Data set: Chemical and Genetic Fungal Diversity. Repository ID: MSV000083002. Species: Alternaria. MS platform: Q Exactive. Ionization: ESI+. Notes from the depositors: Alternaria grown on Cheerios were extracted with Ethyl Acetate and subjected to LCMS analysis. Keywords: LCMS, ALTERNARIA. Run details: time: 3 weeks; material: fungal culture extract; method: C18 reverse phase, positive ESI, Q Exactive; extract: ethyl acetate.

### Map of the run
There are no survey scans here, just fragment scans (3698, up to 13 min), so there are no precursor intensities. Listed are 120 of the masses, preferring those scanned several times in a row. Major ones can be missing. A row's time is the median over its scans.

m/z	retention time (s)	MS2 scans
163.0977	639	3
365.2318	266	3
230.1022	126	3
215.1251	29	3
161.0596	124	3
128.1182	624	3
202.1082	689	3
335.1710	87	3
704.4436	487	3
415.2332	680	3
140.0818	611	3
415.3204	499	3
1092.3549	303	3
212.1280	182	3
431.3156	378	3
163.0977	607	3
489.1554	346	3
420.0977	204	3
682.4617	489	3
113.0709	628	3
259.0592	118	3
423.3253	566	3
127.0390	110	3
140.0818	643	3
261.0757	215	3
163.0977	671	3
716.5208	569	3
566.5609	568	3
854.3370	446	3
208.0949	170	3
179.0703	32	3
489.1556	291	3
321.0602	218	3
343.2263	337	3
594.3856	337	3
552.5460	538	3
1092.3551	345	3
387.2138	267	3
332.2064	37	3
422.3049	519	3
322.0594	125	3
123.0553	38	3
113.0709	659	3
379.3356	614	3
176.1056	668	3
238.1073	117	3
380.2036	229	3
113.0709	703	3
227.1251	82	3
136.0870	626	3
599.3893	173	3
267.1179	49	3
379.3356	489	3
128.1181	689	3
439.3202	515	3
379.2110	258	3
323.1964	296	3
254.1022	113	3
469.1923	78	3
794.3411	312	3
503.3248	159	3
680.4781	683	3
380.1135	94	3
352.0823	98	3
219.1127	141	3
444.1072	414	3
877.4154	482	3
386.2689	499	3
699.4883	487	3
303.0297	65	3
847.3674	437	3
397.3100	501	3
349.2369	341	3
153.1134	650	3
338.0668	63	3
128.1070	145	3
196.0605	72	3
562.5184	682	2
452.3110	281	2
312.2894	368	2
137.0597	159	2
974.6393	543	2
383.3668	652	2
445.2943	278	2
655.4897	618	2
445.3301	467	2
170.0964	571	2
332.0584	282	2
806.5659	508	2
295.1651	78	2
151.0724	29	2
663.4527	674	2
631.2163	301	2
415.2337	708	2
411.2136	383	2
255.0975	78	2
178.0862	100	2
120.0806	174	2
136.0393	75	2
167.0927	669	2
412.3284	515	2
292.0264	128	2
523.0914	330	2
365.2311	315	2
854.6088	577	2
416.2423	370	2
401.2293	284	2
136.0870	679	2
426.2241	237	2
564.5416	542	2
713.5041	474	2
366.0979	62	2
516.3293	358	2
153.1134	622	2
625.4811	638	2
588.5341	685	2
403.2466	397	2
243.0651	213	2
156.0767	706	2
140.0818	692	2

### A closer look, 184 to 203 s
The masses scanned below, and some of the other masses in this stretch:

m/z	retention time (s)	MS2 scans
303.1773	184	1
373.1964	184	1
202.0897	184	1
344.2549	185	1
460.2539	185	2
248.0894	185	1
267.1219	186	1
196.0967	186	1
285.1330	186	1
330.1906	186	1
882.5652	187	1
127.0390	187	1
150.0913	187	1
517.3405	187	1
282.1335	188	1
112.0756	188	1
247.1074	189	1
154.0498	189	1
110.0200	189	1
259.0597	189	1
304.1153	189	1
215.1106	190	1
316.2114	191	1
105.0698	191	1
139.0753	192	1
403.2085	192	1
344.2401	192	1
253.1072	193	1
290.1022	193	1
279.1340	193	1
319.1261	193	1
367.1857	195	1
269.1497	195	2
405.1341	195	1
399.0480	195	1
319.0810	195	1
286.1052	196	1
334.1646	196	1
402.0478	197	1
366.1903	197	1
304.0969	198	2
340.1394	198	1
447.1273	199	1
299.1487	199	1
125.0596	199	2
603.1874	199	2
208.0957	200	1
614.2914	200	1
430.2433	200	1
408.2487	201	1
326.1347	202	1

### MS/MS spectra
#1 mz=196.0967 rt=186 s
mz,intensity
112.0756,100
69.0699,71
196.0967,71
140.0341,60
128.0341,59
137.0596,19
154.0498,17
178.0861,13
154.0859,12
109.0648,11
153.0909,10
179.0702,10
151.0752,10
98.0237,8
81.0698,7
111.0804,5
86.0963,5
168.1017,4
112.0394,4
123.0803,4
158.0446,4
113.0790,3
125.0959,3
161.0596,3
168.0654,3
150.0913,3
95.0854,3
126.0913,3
Composition C10H14NO3+; not identified further. (p = 0.99).
Peak formulas, by exact mass: 196.0967 = C10H14NO3+ (precursor); 179.0702 = C10H11O3+ loss of NH3; 178.0861 = C10H12NO2+ loss of H2O; 168.1017 = C9H14NO2+ loss of CO; 154.0859 = C8H12NO2+ loss of C2H2O; 154.0498 = C7H8NO3+ loss of C3H6; 153.0909 = C9H13O2+ loss of HNCO; 151.0752 = C9H11O2+ loss of CH3NO; 140.0341 = C6H6NO3+ loss of C4H8; 137.0596 = C8H9O2+ loss of C2H5NO; 128.0341 = C5H6NO3+ loss of C5H8; 112.0756 = C6H10NO+ loss of C4H4O2; 111.0804 = C7H11O+ loss of C3H3NO2; 109.0648 = C7H9O+ loss of C3H5NO2; 98.0237 = C4H4NO2+ loss of C6H10O; 81.0698 = C6H9+ loss of C4H5NO3; 69.0699 = C5H9+ loss of C5H5NO3

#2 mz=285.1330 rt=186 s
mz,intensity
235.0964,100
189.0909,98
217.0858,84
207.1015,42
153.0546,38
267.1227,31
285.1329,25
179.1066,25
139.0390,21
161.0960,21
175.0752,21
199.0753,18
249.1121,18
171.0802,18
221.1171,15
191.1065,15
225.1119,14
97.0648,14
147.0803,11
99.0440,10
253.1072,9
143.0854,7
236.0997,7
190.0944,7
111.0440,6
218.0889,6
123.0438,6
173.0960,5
Composition C14H21O6+; not identified further. (p = 1.00).
Peak formulas, by exact mass: 285.1329 = C14H21O6+ (precursor); 267.1227 = C14H19O5+ loss of H2O; 253.1072 = C13H17O5+ loss of CH4O; 249.1121 = C14H17O4+ loss of 2 H2O; 235.0964 = C13H15O4+; 225.1119 = C12H17O4+ loss of C2H4O2; 221.1171 = C13H17O3+ loss of CH2O2 + H2O; 217.0858 = C13H13O3+; 207.1015 = C12H15O3+ loss of C2H6O3; 199.0753 = C13H11O2+; 191.1065 = C12H15O2+ loss of C2H6O4; 189.0909 = C12H13O2+; 179.1066 = C11H15O2+ loss of C3H6O4; 175.0752 = C11H11O2+; 173.0960 = C12H13O+; 171.0802 = C12H11O+; 161.0960 = C11H13O+ loss of C3H8O5; 153.0546 = C8H9O3+ loss of C6H12O3; 147.0803 = C10H11O+ loss of C4H10O5; 143.0854 = C11H11+; 139.0390 = C7H7O3+ loss of C7H14O3; 123.0438 = C7H7O2+ loss of C7H14O4; 111.0440 = C6H7O2+ loss of C8H14O4; 99.0440 = C5H7O2+ loss of C9H14O4; 97.0648 = C6H9O+ loss of C8H12O5

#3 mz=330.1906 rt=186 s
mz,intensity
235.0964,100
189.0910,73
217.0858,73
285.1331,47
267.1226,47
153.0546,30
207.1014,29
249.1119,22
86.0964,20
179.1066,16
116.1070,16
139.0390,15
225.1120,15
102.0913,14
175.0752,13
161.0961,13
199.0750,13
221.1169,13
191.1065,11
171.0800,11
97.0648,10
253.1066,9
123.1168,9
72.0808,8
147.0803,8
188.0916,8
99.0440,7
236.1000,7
Composition C16H28NO6+; not identified further. (p = 0.96).
Peak formulas, by exact mass: 285.1331 = C14H21O6+ loss of C2H7N; 267.1226 = C14H19O5+; 253.1066 = C13H17O5+; 249.1119 = C14H17O4+; 235.0964 = C13H15O4+; 225.1120 = C12H17O4+ loss of C4H11NO2; 221.1169 = C13H17O3+; 217.0858 = C13H13O3+; 199.0750 = C13H11O2+; 188.0916 = C8H14NO4+ loss of C8H14O2; 179.1066 = C11H15O2+ loss of C5H13NO4; 175.0752 = C11H11O2+; 171.0800 = C12H11O+; 161.0961 = C11H13O+; 153.0546 = C8H9O3+ loss of C8H19NO3; 147.0803 = C10H11O+; 139.0390 = C7H7O3+ loss of C9H21NO3; 123.1168 = C9H15+; 99.0440 = C5H7O2+; 97.0648 = C6H9O+

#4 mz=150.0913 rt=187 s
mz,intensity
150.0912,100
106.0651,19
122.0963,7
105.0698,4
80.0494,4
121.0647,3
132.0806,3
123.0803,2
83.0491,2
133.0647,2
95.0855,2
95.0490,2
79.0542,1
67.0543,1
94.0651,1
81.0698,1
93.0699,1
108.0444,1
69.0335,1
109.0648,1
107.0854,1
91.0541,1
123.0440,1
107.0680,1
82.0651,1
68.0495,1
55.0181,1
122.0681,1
Composition C9H12NO+; not identified further. (p = 1.00).
Peak formulas, by exact mass: 150.0912 = C9H12NO+ (precursor); 133.0647 = C9H9O+ loss of NH3; 132.0806 = C9H10N+ loss of H2O; 123.0803 = C8H11O+ loss of HCN; 122.0963 = C8H12N+ loss of CO; 121.0647 = C8H9O+ loss of CH3N; 109.0648 = C7H9O+ loss of C2H3N; 108.0444 = C6H6NO+ loss of C3H6; 107.0854 = C8H11+ loss of HNCO; 106.0651 = C7H8N+ loss of C2H4O; 105.0698 = C8H9+ loss of CH3NO; 95.0855 = C7H11+ loss of C2HNO; 95.0490 = C6H7O+ loss of C3H5N; 94.0651 = C6H8N+ loss of C3H4O; 93.0699 = C7H9+ loss of C2H3NO; 91.0541 = C7H7+ loss of C2H5NO; 83.0491 = C5H7O+ loss of C4H5N; 82.0651 = C5H8N+ loss of C4H4O; 81.0698 = C6H9+ loss of C3H3NO; 80.0494 = C5H6N+ loss of C4H6O; 79.0542 = C6H7+ loss of C3H5NO; 69.0335 = C4H5O+ loss of C5H7N; 68.0495 = C4H6N+ loss of C5H6O; 67.0543 = C5H7+ loss of C4H5NO

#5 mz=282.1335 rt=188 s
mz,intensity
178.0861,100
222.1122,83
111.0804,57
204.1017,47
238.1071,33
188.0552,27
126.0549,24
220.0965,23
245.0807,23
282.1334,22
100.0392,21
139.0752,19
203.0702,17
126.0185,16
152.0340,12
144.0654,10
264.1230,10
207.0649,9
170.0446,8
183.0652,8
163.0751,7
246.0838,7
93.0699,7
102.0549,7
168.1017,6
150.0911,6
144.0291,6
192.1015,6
Ion C14H20NO5+, likely [M+H]+ of C14H19NO5; structure open. (p = 0.94).
Peak formulas, by exact mass: 282.1334 = C14H20NO5+ (precursor); 264.1230 = C14H18NO4+ loss of H2O; 238.1071 = C12H16NO4+ loss of C2H4O; 222.1122 = C12H16NO3+ loss of C2H4O2; 220.0965 = C12H14NO3+ loss of C2H6O2; 207.0649 = C11H11O4+ loss of C3H9NO; 204.1017 = C12H14NO2+ loss of C2H6O3; 203.0702 = C12H11O3+; 192.1015 = C11H14NO2+ loss of C3H6O3; 188.0552 = C7H10NO5+ loss of C7H10; 183.0652 = C9H11O4+ loss of C5H9NO; 178.0861 = C10H12NO2+ loss of C4H8O3; 170.0446 = C7H8NO4+ loss of C7H12O; 168.1017 = C9H14NO2+ loss of C5H6O3; 163.0751 = C10H11O2+ loss of C4H9NO3; 152.0340 = C7H6NO3+ loss of C7H14O2; 150.0911 = C9H12NO+ loss of C5H8O4; 144.0654 = C6H10NO3+ loss of C8H10O2; 144.0291 = C5H6NO4+ loss of C9H14O; 139.0752 = C8H11O2+ loss of C6H9NO3; 126.0549 = C6H8NO2+ loss of C8H12O3; 126.0185 = C5H4NO3+ loss of C9H16O2; 111.0804 = C7H11O+ loss of C7H9NO4; 102.0549 = C4H8NO2+ loss of C10H12O3; 100.0392 = C4H6NO2+ loss of C10H14O3; 93.0699 = C7H9+ loss of C7H11NO5

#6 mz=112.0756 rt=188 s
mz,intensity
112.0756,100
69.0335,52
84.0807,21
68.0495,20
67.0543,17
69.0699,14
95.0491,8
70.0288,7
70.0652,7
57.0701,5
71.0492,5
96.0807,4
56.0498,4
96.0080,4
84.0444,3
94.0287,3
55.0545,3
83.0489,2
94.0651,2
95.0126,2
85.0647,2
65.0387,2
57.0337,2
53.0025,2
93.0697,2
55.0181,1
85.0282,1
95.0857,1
Composition C6H10NO+; not identified further. (p = 1.00).
Peak formulas, by exact mass: 112.0756 = C6H10NO+ (precursor); 95.0491 = C6H7O+ loss of NH3; 94.0651 = C6H8N+ loss of H2O; 85.0647 = C5H9O+ loss of HCN; 84.0807 = C5H10N+ loss of CO; 84.0444 = C4H6NO+ loss of C2H4; 83.0489 = C5H7O+ loss of CH3N; 71.0492 = C4H7O+ loss of C2H3N; 70.0652 = C4H8N+ loss of C2H2O; 70.0288 = C3H4NO+ loss of C3H6; 69.0699 = C5H9+ loss of HNCO; 69.0335 = C4H5O+ loss of C2H5N; 68.0495 = C4H6N+ loss of C2H4O; 67.0543 = C5H7+ loss of CH3NO; 57.0701 = C4H9+ loss of C2HNO; 56.0498 = C3H6N+ loss of C3H4O; 55.0545 = C4H7+ loss of C2H3NO

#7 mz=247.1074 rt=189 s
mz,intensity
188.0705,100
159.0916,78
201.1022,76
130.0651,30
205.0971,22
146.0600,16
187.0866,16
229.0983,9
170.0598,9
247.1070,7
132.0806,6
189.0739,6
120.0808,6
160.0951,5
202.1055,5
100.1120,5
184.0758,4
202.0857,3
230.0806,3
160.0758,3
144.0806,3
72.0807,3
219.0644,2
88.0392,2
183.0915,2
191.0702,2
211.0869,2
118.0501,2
Level 2: N-Acetyltryptophan | C13H14N2O3 | [M+H]+ | CC(O)=NC(Cc1c[nH]c2ccccc12)C(=O)O Stereochemistry is not determined.
Peak formulas, by exact mass: 247.1070 = C13H15N2O3+ (precursor); 230.0806 = C13H12NO3+ loss of NH3; 211.0869 = C13H11N2O+ loss of 2 H2O; 205.0971 = C11H13N2O2+ loss of C2H2O; 201.1022 = C12H13N2O+ loss of CH2O2; 188.0705 = C11H10NO2+ (piece *C(Cc1c[nH]c2ccccc12)C(=O)O); 187.0866 = C11H11N2O+ loss of C2H4O2; 184.0758 = C12H10NO+ loss of CH5NO2; 183.0915 = C12H11N2+ loss of CH2O2 + H2O; 170.0598 = C11H8NO+ loss of C2H7NO2; 160.0758 = C10H10NO+ loss of C3H5NO2; 159.0916 = C10H11N2+ tryptophan immonium; 146.0600 = C9H8NO+ loss of C4H7NO2; 144.0806 = C10H10N+ loss of C3H5NO3; 132.0806 = C9H10N+ (piece *Cc1c[nH]c2ccccc12); 130.0651 = C9H8N+ indolylmethyl (quinolinium); 88.0392 = C3H6NO2+ loss of C10H9NO

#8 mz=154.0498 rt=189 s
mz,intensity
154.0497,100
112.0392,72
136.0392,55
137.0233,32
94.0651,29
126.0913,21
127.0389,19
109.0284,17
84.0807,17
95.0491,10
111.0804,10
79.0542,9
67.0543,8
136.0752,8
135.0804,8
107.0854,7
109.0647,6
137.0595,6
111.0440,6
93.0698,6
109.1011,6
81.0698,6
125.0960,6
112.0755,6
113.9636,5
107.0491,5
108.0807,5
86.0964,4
Composition C7H8NO3+; not identified further. (p = 1.00).
Peak formulas, by exact mass: 154.0497 = C7H8NO3+ (precursor); 137.0233 = C7H5O3+ loss of NH3; 136.0392 = C7H6NO2+ loss of H2O; 127.0389 = C6H7O3+ loss of HCN; 112.0392 = C5H6NO2+ loss of C2H2O; 111.0440 = C6H7O2+ loss of HNCO; 109.0284 = C6H5O2+ loss of CH3NO; 95.0491 = C6H7O+ loss of CHNO2; 79.0542 = C6H7+ loss of CHNO3; 67.0543 = C5H7+ loss of C2HNO3

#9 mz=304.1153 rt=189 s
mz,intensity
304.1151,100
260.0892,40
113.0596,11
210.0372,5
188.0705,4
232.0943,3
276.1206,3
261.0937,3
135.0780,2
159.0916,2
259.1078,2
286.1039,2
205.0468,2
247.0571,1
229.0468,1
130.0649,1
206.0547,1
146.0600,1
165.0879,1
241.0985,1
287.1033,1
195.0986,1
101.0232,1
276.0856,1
Comes out with scan 5, and the two masses fit one molecule, C14H19NO5, as [M+H]+ there and [M+Na]+ here. That would make the ion C14H19NNaO5+.
Peak formulas, by exact mass: 304.1151 = C14H19NNaO5+ (precursor); 286.1039 = C14H17NNaO4+ loss of H2O; 276.1206 = C13H19NNaO4+ loss of CO; 260.0892 = C12H15NNaO4+ loss of C2H4O; 232.0943 = C11H15NNaO3+ loss of C3H4O2; 210.0372 = C7H9NNaO5+ loss of C7H10; 205.0468 = C9H10NaO4+ loss of C5H9NO; 188.0705 = C11H10NO2+; 135.0780 = C7H12NaO+ loss of C7H7NO4; 113.0596 = C6H9O2+ loss of C8H10NNaO3

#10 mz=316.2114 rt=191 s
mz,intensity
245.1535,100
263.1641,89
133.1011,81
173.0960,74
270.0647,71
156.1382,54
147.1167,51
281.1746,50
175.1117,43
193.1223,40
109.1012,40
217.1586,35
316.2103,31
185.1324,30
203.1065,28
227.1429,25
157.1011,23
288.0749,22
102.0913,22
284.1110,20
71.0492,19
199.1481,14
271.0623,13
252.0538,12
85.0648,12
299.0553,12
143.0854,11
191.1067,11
Composition C16H30NO5+; not identified further. (p = 0.98).
Peak formulas, by exact mass: 316.2103 = C16H30NO5+ (precursor); 281.1746 = C16H25O4+ loss of H2O + NH3; 263.1641 = C16H23O3+ loss of 2 H2O + NH3; 245.1535 = C16H21O2+; 227.1429 = C16H19O+; 217.1586 = C15H21O+; 203.1065 = C13H15O2+; 199.1481 = C15H19+; 185.1324 = C14H17+; 173.0960 = C12H13O+; 157.1011 = C12H13+; 156.1382 = C9H18NO+ loss of C7H12O4; 147.1167 = C11H15+; 143.0854 = C11H11+; 133.1011 = C10H13+; 109.1012 = C8H13+; 85.0648 = C5H9O+; 71.0492 = C4H7O+

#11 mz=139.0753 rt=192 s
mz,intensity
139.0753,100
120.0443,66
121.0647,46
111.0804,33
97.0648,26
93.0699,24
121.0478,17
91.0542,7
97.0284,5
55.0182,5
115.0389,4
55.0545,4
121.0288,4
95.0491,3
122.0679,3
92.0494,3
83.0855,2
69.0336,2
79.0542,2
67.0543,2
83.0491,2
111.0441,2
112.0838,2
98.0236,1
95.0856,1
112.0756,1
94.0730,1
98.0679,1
Composition C8H11O2+; not identified further. (p = 1.00).
Peak formulas, by exact mass: 139.0753 = C8H11O2+ (precursor); 121.0647 = C8H9O+ loss of H2O; 111.0804 = C7H11O+ loss of CO; 97.0648 = C6H9O+ loss of C2H2O; 97.0284 = C5H5O2+ loss of C3H6; 95.0491 = C6H7O+ loss of C2H4O; 93.0699 = C7H9+ loss of CH2O2; 91.0542 = C7H7+ loss of CH4O2; 55.0545 = C4H7+ loss of C4H4O2; 55.0182 = C3H3O+ loss of C5H8O

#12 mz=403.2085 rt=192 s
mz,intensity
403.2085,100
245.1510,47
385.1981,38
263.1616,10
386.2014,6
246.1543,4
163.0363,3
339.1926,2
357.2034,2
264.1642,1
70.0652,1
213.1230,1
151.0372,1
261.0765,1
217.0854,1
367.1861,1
Ion C21H32NaO6+, likely [M+Na]+ of C21H32O6; structure open. (p = 0.74).
Peak formulas, by exact mass: 403.2085 = C21H32NaO6+ (precursor); 385.1981 = C21H30NaO5+ loss of H2O; 339.1926 = C20H28NaO3+ loss of CH2O2 + H2O; 263.1616 = C14H24NaO3+ loss of C7H8O3; 245.1510 = C14H22NaO2+ loss of C7H10O4; 163.0363 = C7H8NaO3+

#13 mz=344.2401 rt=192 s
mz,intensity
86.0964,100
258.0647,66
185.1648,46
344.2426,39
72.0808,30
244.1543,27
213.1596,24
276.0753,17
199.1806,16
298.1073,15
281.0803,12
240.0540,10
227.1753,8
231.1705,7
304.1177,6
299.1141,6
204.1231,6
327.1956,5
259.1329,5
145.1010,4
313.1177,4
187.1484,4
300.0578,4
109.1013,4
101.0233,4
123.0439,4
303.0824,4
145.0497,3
Fragments with one fitting formula: 86.0964 C5H12N+, 72.0808 C4H10N+. Commonly read as 86.0964 (leucine or isoleucine immonium), though other structures fit.

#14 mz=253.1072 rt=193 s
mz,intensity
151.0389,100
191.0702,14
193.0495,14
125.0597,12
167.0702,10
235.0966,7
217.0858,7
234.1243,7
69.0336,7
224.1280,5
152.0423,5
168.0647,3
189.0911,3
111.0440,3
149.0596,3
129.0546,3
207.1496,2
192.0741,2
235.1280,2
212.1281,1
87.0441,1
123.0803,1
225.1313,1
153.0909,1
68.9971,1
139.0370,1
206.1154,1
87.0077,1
Ion C13H17O5+, likely [M+H]+ of C13H16O5; structure open. (p = 1.00).
Peak formulas, by exact mass: 235.0966 = C13H15O4+ loss of H2O; 217.0858 = C13H13O3+ loss of 2 H2O; 193.0495 = C10H9O4+ loss of C3H8O; 191.0702 = C11H11O3+ loss of C2H6O2; 167.0702 = C9H11O3+ loss of C4H6O2; 151.0389 = C8H7O3+ loss of C5H10O2; 125.0597 = C7H9O2+ loss of C6H8O3; 69.0336 = C4H5O+ loss of C9H12O4

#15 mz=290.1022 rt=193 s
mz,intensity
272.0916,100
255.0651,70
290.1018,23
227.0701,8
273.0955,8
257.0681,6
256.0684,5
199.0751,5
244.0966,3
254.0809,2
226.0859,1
Composition C15H16NO5+; not identified further. (p = 1.00).
Peak formulas, by exact mass: 290.1018 = C15H16NO5+ (precursor); 272.0916 = C15H14NO4+ loss of H2O; 255.0651 = C15H11O4+ loss of H2O + NH3; 227.0701 = C14H11O3+ loss of CH5NO2; 199.0751 = C13H11O2+ loss of C2H5NO3

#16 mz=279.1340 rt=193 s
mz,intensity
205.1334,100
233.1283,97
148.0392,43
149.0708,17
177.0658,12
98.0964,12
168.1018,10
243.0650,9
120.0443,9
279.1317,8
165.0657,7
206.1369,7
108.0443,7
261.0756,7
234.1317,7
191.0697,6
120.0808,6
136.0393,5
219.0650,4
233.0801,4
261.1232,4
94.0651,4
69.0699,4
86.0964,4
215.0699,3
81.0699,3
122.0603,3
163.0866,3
Tentative composition C14H19N2O4+. (p = 0.69).
Peak formulas, by exact mass: 279.1317 = C14H19N2O4+ (precursor); 233.1283 = C13H17N2O2+ loss of CH2O2; 233.0801 = C13H13O4+ loss of CH6N2; 219.0650 = C12H11O4+ loss of C2H8N2; 205.1334 = C12H17N2O+ loss of C2H2O3; 191.0697 = C11H11O3+ loss of C3H8N2O; 177.0658 = C9H9N2O2+ loss of C5H10O2; 168.1018 = C9H14NO2+ loss of C5H5NO2; 165.0657 = C8H9N2O2+ loss of C6H10O2; 149.0708 = C8H9N2O+ loss of C6H10O3; 148.0392 = C8H6NO2+ loss of C6H13NO2; 136.0393 = C7H6NO2+ loss of C7H13NO2; 120.0808 = C8H10N+ loss of C6H9NO4; 120.0443 = C7H6NO+ loss of C7H13NO3; 108.0443 = C6H6NO+ loss of C8H13NO3; 98.0964 = C6H12N+ loss of C8H7NO4

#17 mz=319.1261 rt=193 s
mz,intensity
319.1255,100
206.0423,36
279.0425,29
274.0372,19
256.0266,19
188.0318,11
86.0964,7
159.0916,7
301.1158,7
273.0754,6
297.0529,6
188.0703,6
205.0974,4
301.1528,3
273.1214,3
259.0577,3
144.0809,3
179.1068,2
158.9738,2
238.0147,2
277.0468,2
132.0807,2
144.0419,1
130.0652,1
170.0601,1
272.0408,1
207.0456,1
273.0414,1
Ion C14H20N2NaO5+, likely [M+Na]+ of C14H20N2O5; structure open.

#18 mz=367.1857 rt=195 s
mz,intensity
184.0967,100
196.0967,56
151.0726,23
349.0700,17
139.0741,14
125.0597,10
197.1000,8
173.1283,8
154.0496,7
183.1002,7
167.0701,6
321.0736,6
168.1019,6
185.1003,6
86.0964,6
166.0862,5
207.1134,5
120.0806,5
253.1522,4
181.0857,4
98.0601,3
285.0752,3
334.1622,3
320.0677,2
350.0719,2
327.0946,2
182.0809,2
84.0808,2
Tentative composition C18H27N2O6+. (p = 0.86).
Peak formulas, by exact mass: 207.1134 = C11H15N2O2+ loss of C7H12O4; 196.0967 = C10H14NO3+ loss of C8H13NO3; 184.0967 = C9H14NO3+ loss of C9H13NO3; 173.1283 = C8H17N2O2+ loss of C10H10O4; 168.1019 = C9H14NO2+ loss of C9H13NO4; 167.0701 = C9H11O3+; 166.0862 = C9H12NO2+; 154.0496 = C7H8NO3+; 125.0597 = C7H9O2+; 120.0806 = C8H10N+; 86.0964 = C5H12N+

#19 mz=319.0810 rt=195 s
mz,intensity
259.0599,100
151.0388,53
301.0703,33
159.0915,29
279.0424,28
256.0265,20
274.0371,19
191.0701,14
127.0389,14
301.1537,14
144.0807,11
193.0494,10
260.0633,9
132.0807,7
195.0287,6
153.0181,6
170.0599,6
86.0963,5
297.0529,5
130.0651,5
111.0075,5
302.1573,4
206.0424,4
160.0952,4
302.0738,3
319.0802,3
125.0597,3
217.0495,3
[M+H]+ of C16H14O7, probably SEK-4b, Cc1cc(O)cc2c1C(=O)CC(O)(Cc1cc(O)cc(=O)o1)O2. (p = 0.84).
Candidates for C16H14O7 [M+H]+, with the chance of each: SEK-4b, Cc1cc(O)cc2c1C(=O)CC(O)(Cc1cc(O)cc(=O)o1)O2, p=0.84; CC1(O)CC(=O)c2c(Cc3cc(O)cc(=O)o3)cc(O)cc2O1, p=0.03; other, p=0.13
Peak formulas, by exact mass: 319.0802 = C16H15O7+ (precursor); 301.0703 = C16H13O6+ loss of H2O; 259.0599 = C14H11O5+ loss of C2H4O2; 195.0287 = C9H7O5+ loss of C7H8O2; 193.0494 = C10H9O4+ (piece *C1(O)CC(=O)c2c(C)cc(O)cc2O1); 191.0701 = C11H11O3+ loss of C5H4O4; 153.0181 = C7H5O4+ loss of C9H10O3; 151.0388 = C8H7O3+ loss of C8H8O4; 127.0389 = C6H7O3+ (piece *Cc1cc(O)cc(=O)o1); 111.0075 = C5H3O3+ (piece *c1cc(O)cc(=O)o1)

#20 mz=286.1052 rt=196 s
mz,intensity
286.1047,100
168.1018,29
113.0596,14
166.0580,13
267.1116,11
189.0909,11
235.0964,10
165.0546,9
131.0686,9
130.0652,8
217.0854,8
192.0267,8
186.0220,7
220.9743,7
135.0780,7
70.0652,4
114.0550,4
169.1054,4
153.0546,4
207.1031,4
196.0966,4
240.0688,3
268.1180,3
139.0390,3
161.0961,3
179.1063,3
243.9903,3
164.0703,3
Ion C14H17NNaO4+, likely [M+Na]+ of C14H17NO4; structure open. This scan alone may not settle the call. (p = 0.85).
Peak formulas, by exact mass: 286.1047 = C14H17NNaO4+ (precursor); 235.0964 = C13H15O4+ loss of CH2NNa; 217.0854 = C13H13O3+ loss of CH4NNaO; 196.0966 = C10H14NO3+ loss of C4H3NaO; 192.0267 = C7H7NNaO4+ loss of C7H10; 189.0909 = C12H13O2+ loss of C2H4NNaO2; 179.1063 = C11H15O2+ loss of C3H2NNaO2; 168.1018 = C9H14NO2+ loss of C5H3NaO2; 165.0546 = C9H9O3+ loss of C5H8NNaO; 164.0703 = C9H10NO2+ loss of C5H7NaO2; 161.0961 = C11H13O+ loss of C3H4NNaO3; 153.0546 = C8H9O3+ loss of C6H8NNaO; 139.0390 = C7H7O3+ loss of C7H10NNaO; 135.0780 = C7H12NaO+ loss of C7H5NO3; 130.0652 = C9H8N+ loss of C5H9NaO4; 114.0550 = C5H8NO2+ loss of C9H9NaO2; 113.0596 = C6H9O2+ loss of C8H8NNaO2; 70.0652 = C4H8N+

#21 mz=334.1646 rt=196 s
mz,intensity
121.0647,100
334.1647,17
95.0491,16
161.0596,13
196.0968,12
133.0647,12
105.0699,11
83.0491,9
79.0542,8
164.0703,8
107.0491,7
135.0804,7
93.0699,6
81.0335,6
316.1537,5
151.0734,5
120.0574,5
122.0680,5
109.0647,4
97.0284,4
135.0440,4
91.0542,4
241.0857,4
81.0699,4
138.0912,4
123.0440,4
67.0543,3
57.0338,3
Ion C18H24NO5+, likely [M+H]+ of C18H23NO5; structure open. (p = 0.96).
Peak formulas, by exact mass: 334.1647 = C18H24NO5+ (precursor); 316.1537 = C18H22NO4+ loss of H2O; 196.0968 = C10H14NO3+ loss of C8H10O2; 164.0703 = C9H10NO2+ loss of C9H14O3; 161.0596 = C10H9O2+ loss of C8H15NO3; 135.0804 = C9H11O+ loss of C9H13NO4; 135.0440 = C8H7O2+ loss of C10H17NO3; 133.0647 = C9H9O+; 121.0647 = C8H9O+; 109.0647 = C7H9O+; 107.0491 = C7H7O+; 105.0699 = C8H9+; 97.0284 = C5H5O2+; 95.0491 = C6H7O+; 93.0699 = C7H9+; 91.0542 = C7H7+; 83.0491 = C5H7O+; 81.0335 = C5H5O+; 79.0542 = C6H7+

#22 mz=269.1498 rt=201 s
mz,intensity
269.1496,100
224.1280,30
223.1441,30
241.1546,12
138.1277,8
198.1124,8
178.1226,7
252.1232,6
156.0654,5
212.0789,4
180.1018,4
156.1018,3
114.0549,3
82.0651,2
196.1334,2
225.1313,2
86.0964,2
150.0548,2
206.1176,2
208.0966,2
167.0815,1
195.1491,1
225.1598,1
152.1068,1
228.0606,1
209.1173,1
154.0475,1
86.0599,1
Tentative composition C13H21N2O4+. (p = 0.77).
Peak formulas, by exact mass: 269.1496 = C13H21N2O4+ (precursor); 252.1232 = C13H18NO4+ loss of NH3; 241.1546 = C12H21N2O3+ loss of CO; 225.1598 = C12H21N2O2+ loss of CO2; 224.1280 = C12H18NO3+ loss of CH3NO; 223.1441 = C12H19N2O2+ loss of CH2O2; 212.0789 = C9H12N2O4+•; 208.0966 = C11H14NO3+ loss of C2H7NO; 206.1176 = C12H16NO2+ loss of CH5NO2; 198.1124 = C10H16NO3+ loss of C3H5NO; 196.1334 = C11H18NO2+ loss of C2H3NO2; 195.1491 = C11H19N2O+ loss of C2H2O3; 180.1018 = C10H14NO2+ loss of C3H7NO2; 178.1226 = C11H16NO+ loss of C2H5NO3; 167.0815 = C8H11N2O2+ loss of C5H10O2; 156.1018 = C8H14NO2+ loss of C5H7NO2; 156.0654 = C7H10NO3+ loss of C6H11NO; 152.1068 = C9H14NO+ loss of C4H7NO3; 150.0548 = C8H8NO2+ loss of C5H13NO2; 138.1277 = C9H16N+ loss of C4H5NO4; 114.0549 = C5H8NO2+ loss of C8H13NO2; 86.0964 = C5H12N+ loss of C8H9NO4; 82.0651 = C5H8N+ loss of C8H13NO4

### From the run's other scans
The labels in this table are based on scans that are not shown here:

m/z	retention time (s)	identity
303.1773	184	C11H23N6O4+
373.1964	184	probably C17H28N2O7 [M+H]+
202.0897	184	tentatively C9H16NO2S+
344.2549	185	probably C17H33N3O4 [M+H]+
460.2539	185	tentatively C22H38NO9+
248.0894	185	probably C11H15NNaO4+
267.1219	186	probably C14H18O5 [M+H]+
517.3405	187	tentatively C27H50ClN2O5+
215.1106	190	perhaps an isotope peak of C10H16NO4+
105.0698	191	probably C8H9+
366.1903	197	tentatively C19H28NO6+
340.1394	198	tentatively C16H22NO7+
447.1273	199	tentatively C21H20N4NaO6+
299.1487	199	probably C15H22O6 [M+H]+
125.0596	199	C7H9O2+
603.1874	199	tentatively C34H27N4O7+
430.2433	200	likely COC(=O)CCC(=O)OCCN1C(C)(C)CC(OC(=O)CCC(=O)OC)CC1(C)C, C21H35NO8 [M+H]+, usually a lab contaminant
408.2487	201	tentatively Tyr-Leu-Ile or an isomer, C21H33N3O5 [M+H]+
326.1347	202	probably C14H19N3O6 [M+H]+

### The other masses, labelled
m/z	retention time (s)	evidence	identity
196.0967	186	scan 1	C10H14NO3+
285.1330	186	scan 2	C14H21O6+
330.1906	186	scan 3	C16H28NO6+
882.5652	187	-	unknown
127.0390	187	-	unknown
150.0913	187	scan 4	C9H12NO+
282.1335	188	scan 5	probably C14H19NO5 [M+H]+
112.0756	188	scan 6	C6H10NO+
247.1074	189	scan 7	putatively N-Acetyltryptophan, C13H14N2O3 [M+H]+
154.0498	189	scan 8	C7H8NO3+
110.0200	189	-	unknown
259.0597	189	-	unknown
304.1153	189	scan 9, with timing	probably [M+Na]+ of the molecule that gives 282.1335 (C14H19NO5)
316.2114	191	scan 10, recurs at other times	C16H30NO5+ (perhaps background, or a peak's tail)
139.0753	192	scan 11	C8H11O2+
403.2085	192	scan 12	probably C21H32O6 [M+Na]+
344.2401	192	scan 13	unknown
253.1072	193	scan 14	probably C13H16O5 [M+H]+
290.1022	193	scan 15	C15H16NO5+
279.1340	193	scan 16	tentatively C14H19N2O4+
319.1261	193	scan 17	probably C14H20N2O5 [M+Na]+
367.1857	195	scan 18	tentatively C18H27N2O6+
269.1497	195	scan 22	tentatively C13H21N2O4+
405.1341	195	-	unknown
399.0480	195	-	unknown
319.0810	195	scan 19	likely SEK-4b, C16H14O7 [M+H]+
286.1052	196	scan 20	probably C14H17NO4 [M+Na]+
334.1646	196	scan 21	probably C18H23NO5 [M+H]+
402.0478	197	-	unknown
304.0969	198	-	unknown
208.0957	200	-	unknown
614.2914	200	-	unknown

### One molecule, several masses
- At 188 s, 2 masses probably come from one molecule, C14H19NO5: 282.1335 [M+H]+ and 304.1153 [M+Na]+.